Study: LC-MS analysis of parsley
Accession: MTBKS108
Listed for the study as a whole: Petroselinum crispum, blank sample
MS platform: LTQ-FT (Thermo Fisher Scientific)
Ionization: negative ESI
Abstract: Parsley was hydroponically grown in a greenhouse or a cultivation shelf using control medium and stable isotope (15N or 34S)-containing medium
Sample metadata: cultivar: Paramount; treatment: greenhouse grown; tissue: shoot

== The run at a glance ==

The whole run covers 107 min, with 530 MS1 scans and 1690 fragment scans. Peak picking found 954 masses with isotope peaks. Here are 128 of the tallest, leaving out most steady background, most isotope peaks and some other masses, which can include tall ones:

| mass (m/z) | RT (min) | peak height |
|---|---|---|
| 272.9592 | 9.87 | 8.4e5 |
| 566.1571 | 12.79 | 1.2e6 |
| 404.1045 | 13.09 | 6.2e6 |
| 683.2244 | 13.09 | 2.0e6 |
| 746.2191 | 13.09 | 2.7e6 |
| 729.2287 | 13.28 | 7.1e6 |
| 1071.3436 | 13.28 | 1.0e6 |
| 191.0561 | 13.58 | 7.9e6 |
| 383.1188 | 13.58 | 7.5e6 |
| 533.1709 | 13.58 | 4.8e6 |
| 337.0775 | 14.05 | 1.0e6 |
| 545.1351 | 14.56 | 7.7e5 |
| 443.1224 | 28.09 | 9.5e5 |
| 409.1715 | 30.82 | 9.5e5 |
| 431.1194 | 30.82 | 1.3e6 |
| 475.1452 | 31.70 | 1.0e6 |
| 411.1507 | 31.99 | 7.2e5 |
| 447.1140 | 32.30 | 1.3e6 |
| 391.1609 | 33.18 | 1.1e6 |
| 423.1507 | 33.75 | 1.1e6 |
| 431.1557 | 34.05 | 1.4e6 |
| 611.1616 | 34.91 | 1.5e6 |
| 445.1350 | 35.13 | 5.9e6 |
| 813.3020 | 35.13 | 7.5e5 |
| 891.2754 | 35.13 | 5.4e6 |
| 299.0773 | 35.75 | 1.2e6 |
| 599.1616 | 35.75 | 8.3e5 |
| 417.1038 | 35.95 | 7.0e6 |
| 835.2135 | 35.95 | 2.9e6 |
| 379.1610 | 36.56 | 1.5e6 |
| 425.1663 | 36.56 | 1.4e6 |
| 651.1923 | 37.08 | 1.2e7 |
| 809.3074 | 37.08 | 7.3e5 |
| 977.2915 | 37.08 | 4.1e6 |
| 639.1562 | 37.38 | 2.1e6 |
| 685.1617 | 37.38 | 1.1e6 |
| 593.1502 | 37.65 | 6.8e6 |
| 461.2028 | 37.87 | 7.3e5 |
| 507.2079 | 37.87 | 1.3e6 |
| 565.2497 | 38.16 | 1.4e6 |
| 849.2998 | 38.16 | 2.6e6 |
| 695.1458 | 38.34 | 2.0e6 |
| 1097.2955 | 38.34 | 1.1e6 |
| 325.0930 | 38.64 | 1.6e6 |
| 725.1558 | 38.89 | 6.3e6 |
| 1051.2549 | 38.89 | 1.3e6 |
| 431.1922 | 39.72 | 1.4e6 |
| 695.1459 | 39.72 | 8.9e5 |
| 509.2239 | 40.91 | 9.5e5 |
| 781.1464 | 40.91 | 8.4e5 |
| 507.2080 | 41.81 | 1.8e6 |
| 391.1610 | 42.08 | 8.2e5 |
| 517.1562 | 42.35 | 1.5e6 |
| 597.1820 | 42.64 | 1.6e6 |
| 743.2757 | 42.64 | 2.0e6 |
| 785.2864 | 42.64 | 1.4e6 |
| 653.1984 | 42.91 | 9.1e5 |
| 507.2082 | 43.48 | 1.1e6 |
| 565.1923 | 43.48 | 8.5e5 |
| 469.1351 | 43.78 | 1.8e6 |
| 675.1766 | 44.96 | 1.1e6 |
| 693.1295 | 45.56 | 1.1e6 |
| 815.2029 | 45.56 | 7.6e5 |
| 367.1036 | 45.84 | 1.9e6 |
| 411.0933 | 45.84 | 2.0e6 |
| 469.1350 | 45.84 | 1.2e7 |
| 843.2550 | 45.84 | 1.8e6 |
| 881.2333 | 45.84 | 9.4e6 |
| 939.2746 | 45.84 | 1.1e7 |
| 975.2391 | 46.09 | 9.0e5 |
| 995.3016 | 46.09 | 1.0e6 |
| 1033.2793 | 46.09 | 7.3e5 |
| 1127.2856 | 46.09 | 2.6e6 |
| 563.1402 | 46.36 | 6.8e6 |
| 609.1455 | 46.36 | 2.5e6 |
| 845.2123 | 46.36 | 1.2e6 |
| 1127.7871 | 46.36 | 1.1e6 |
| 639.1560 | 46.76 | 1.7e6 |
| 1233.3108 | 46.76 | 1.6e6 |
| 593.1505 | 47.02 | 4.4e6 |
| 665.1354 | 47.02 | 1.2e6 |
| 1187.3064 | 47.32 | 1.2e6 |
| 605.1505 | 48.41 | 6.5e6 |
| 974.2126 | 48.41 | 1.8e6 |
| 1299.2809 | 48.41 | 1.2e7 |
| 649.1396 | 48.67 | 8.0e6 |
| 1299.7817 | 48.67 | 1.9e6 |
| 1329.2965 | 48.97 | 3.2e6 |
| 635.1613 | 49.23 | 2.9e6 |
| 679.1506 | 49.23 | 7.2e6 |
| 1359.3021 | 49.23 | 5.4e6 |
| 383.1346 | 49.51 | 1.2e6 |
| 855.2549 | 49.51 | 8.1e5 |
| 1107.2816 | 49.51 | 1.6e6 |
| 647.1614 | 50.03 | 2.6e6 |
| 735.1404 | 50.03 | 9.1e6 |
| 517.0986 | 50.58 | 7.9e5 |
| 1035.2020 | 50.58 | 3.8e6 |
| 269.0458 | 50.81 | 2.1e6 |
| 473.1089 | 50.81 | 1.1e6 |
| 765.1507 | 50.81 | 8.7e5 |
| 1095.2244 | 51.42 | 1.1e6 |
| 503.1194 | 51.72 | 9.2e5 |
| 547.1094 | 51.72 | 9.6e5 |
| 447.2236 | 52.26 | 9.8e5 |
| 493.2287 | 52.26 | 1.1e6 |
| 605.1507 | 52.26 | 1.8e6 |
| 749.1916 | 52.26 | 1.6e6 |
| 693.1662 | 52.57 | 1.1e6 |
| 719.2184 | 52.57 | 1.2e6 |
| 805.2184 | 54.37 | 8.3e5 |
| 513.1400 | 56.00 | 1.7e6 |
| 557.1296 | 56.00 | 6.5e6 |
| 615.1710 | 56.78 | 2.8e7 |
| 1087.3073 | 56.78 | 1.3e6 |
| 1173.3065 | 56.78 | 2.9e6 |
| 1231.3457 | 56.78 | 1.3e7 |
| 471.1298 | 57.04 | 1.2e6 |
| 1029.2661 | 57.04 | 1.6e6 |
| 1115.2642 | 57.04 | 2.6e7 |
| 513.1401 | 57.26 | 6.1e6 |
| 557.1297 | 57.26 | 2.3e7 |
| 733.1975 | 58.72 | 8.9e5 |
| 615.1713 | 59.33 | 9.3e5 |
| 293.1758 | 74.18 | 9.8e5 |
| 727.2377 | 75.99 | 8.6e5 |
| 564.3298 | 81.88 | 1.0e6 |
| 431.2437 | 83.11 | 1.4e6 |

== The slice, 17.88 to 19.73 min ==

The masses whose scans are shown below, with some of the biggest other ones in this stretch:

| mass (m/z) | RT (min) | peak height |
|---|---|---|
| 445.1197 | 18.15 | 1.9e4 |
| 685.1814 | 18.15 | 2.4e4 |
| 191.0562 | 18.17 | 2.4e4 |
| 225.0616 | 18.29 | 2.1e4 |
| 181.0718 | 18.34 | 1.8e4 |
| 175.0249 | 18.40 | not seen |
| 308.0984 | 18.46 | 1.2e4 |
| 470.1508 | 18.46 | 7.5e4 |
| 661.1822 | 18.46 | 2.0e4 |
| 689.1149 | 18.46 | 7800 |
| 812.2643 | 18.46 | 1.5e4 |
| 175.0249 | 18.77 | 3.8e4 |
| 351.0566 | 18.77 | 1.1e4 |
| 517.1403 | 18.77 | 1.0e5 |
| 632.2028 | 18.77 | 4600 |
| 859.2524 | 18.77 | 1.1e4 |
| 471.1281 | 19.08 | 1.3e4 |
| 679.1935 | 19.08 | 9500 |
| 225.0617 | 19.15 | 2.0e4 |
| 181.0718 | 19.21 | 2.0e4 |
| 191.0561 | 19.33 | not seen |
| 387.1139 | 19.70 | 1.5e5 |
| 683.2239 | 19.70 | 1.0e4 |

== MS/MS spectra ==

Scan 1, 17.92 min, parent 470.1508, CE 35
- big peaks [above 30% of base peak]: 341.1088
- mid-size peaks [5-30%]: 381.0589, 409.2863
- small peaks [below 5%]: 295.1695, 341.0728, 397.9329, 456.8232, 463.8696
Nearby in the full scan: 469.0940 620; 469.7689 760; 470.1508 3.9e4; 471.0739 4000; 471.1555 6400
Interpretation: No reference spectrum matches. Tentative formulas, best first: C17H28NO14-, score 0.58. Neutral losses: C5H7NO3 to 341.1088.

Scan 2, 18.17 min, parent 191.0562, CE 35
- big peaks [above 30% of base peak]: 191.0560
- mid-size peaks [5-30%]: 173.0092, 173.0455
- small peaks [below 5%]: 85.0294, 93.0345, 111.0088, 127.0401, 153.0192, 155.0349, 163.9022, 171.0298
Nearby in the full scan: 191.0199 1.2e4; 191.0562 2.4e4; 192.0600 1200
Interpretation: Ion formula C7H11O6-; adduct and structure open.
Assigned peaks:
- 85.0294 = C4H5O2-
- 93.0345 = C6H5O-
- 111.0088 = C5H3O3-
- 127.0401 = C6H7O3- (loss of CH2O2 + H2O)
- 155.0349 = C7H7O4- (loss of 2 H2O)
- 173.0455 = C7H9O5- (loss of H2O)
- 191.0560 = C7H11O6- (precursor)

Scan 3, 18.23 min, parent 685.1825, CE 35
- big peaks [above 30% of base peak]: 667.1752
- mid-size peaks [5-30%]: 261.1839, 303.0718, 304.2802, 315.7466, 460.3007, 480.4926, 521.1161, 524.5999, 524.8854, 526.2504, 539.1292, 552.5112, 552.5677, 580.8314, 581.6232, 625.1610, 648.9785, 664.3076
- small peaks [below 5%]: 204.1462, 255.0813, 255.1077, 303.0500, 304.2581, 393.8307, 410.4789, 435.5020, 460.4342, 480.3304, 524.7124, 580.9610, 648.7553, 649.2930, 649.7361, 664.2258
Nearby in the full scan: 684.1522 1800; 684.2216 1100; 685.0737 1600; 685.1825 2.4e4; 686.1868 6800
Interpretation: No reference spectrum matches. Tentative formulas, best first: C39H29N2O10-, score 0.71. Under C39H29N2O10-: fragments: 667.1752 C39H27N2O9-, 625.1610 C37H25N2O8-, 303.0718 C12H15O9-, 303.0500 C15H11O7-, 255.0813 C19H11O-. Neutral losses: C2H4O2 to 625.1610.

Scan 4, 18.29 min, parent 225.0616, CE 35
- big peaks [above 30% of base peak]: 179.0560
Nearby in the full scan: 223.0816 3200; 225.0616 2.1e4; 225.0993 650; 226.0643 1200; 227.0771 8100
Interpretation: Ion formula C7H13O8-; adduct and structure open.
Assigned peaks:
- 179.0560 = C6H11O6- (loss of CH2O2)

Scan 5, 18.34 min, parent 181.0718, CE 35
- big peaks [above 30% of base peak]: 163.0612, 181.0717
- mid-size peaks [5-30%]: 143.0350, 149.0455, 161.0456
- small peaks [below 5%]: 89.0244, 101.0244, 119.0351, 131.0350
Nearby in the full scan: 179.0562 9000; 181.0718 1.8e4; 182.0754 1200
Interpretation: [M-H]- of C6H14O6; probably Mannitol, OCC(O)C(O)C(O)C(O)CO or a near isomer. Likely class: Organooxygen compounds.
Assigned peaks:
- 89.0244 = C3H5O3- (loss of C3H8O3)
- 119.0351 = C4H7O4- (loss of C2H6O2)
- 131.0350 = C5H7O4-
- 149.0455 = C5H9O5- (loss of CH4O)
- 163.0612 = C6H11O5- (loss of H2O)
- 181.0717 = C6H13O6- (precursor)

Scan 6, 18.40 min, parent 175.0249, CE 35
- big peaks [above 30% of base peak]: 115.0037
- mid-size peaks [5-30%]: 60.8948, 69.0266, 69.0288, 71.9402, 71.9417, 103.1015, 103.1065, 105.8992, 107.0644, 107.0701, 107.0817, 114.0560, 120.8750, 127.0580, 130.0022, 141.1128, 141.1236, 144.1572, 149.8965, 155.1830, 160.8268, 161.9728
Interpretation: Ion formula C6H7O6-; adduct and structure open.
Assigned peaks:
- 115.0037 = C4H3O4- (loss of C2H4O2)

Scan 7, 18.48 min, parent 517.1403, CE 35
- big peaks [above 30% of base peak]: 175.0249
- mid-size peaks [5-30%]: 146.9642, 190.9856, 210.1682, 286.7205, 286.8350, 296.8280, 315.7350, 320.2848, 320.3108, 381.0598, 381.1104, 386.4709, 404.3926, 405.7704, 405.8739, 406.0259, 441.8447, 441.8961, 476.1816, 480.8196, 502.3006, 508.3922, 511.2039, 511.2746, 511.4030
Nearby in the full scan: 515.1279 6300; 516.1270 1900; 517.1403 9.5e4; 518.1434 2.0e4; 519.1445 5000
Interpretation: Ion formula probably C18H29O17-. Much of the strong signal is not assigned to this ion.

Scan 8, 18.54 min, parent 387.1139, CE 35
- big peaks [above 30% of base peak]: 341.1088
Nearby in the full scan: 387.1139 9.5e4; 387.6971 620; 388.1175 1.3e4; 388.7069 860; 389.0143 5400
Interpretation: Ion formula probably C13H23O13-. This scan alone may not settle the call.
Assigned peaks:
- 341.1088 = C12H21O11- (loss of CH2O2)

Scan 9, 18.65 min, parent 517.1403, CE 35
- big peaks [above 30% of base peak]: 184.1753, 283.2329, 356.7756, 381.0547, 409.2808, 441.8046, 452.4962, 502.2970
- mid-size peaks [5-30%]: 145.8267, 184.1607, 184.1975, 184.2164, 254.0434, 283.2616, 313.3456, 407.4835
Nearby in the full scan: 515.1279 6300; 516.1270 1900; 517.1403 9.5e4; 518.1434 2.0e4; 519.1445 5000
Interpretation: Ion formula probably C18H29O17-. This scan alone may not settle the call. Much of the strong signal is not assigned to this ion.

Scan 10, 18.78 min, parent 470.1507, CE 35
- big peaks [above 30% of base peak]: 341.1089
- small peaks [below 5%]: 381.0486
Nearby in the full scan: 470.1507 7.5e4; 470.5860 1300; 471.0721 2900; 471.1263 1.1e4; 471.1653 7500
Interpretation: Ion formula probably C17H28NO14-.
Assigned peaks:
- 341.1089 = C12H21O11-

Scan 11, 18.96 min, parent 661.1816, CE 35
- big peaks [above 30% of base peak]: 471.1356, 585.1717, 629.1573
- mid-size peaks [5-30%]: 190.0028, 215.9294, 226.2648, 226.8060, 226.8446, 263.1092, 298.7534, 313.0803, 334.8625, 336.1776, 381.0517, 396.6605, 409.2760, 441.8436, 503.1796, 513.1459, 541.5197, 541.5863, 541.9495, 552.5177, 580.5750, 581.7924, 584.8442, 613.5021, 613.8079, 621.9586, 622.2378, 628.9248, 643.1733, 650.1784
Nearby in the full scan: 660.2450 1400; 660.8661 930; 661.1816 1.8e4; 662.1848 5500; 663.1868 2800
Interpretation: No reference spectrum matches. Formula: undetermined. Neutral losses: H2O to 643.1733, CH4O to 629.1573.

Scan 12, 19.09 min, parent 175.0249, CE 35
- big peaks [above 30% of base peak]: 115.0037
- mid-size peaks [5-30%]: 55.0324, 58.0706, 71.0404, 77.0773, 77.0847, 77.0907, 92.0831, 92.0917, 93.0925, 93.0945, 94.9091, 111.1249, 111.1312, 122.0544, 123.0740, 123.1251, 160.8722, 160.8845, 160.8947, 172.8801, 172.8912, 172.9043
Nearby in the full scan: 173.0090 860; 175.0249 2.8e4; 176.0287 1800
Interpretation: This mass peaks at the same time as that of scan 7, which has this ion among its fragments, so it may be a piece formed before the scan. Without that clue: Ion formula C6H7O6-; adduct and structure open.
Assigned peaks:
- 115.0037 = C4H3O4- (loss of C2H4O2)

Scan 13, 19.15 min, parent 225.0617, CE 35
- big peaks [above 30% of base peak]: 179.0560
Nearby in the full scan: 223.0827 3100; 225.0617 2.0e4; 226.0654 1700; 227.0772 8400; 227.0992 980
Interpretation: Ion formula C7H13O8-; adduct and structure open.
Assigned peaks:
- 179.0560 = C6H11O6- (loss of CH2O2)

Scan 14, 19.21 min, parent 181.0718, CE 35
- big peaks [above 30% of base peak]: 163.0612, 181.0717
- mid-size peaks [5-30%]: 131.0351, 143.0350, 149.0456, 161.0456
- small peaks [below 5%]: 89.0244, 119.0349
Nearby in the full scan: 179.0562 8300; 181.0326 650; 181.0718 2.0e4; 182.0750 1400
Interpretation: [M-H]- of C6H14O6; probably Mannitol, OCC(O)C(O)C(O)C(O)CO or a near isomer. Likely class: Organooxygen compounds.
Assigned peaks:
- 89.0244 = C3H5O3- (loss of C3H8O3)
- 131.0351 = C5H7O4-
- 149.0456 = C5H9O5- (loss of CH4O)
- 163.0612 = C6H11O5- (loss of H2O)
- 181.0717 = C6H13O6- (precursor)

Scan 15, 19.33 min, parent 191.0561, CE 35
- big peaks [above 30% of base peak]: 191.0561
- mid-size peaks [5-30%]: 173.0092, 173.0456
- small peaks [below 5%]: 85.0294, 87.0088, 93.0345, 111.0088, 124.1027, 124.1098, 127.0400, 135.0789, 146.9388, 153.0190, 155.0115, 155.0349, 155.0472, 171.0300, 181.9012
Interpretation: [M-H]- of C7H12O6; a weak lead is Quinic acid, O=C(O)C1(O)CC(O)C(O)C(O)C1 or something close to it.
Assigned peaks:
- 85.0294 = C4H5O2-
- 87.0088 = C3H3O3-
- 93.0345 = C6H5O-
- 111.0088 = C5H3O3-
- 127.0400 = C6H7O3- (loss of CH2O2 + H2O)
- 155.0349 = C7H7O4- (loss of 2 H2O)
- 173.0456 = C7H9O5- (loss of H2O)
- 191.0561 = C7H11O6- (precursor)
Candidates for C7H12O6 [M-H]-, with the chance of each:
- Quinic acid, O=C(O)C1(O)CC(O)C(O)C(O)C1: 33%
- bicyclo[3.1.1]heptane-1,2,3,4,5,6-hexol, OC1C(O)C2(O)CC(O)(C1O)C2O: 5%
- 1,2,3,4-tetrahydroxycyclohexane-1-carboxylic acid, O=C(O)C1(O)CCC(O)C(O)C1O: 4%
- 3,3,4,5-tetrahydroxycyclohexane-1-carboxylic acid, O=C(O)C1CC(O)C(O)C(O)(O)C1: 3%
- none of these: 55%

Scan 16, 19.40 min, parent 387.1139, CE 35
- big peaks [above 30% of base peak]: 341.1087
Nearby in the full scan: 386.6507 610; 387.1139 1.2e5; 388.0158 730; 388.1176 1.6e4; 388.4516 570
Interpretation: Ion formula probably C13H23O13-. This scan alone may not settle the call.
Assigned peaks:
- 341.1087 = C12H21O11- (loss of CH2O2)

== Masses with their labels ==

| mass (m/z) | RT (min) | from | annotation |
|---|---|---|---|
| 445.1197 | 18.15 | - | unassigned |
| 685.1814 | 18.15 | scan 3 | unassigned |
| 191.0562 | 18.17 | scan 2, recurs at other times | C7H11O6- (perhaps background, or a peak's tail) |
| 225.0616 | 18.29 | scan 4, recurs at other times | C7H13O8- (perhaps background, or a peak's tail) |
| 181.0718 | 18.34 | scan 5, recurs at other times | likely Mannitol or an isomer, C6H14O6 [M-H]- (perhaps background, or a peak's tail) |
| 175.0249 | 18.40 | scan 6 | C6H7O6- (not in the survey scan, so doubtful) |
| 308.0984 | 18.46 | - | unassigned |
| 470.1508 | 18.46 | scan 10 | tentatively C17H28NO14- |
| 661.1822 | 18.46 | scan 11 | unassigned |
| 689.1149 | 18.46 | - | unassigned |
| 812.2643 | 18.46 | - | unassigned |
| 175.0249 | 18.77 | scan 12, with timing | C6H7O6-, probably an in-source fragment of the molecule that gives 517.1403 (tentatively C18H29O17-) |
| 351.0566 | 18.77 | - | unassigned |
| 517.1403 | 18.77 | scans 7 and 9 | tentatively C18H29O17- (the spectrum may be mixed) |
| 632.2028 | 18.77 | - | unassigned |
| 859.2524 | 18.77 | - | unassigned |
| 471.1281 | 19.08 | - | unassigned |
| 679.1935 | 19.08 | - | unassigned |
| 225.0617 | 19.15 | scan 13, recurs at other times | C7H13O8- (perhaps background, or a peak's tail) |
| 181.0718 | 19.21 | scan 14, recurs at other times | likely Mannitol or an isomer, C6H14O6 [M-H]- (perhaps background, or a peak's tail) |
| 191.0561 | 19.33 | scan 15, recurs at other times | tentatively Quinic acid or an isomer, C7H12O6 [M-H]- (not in the survey scan, so doubtful) (perhaps background, or a peak's tail) |
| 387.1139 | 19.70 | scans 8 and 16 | tentatively C13H23O13- |
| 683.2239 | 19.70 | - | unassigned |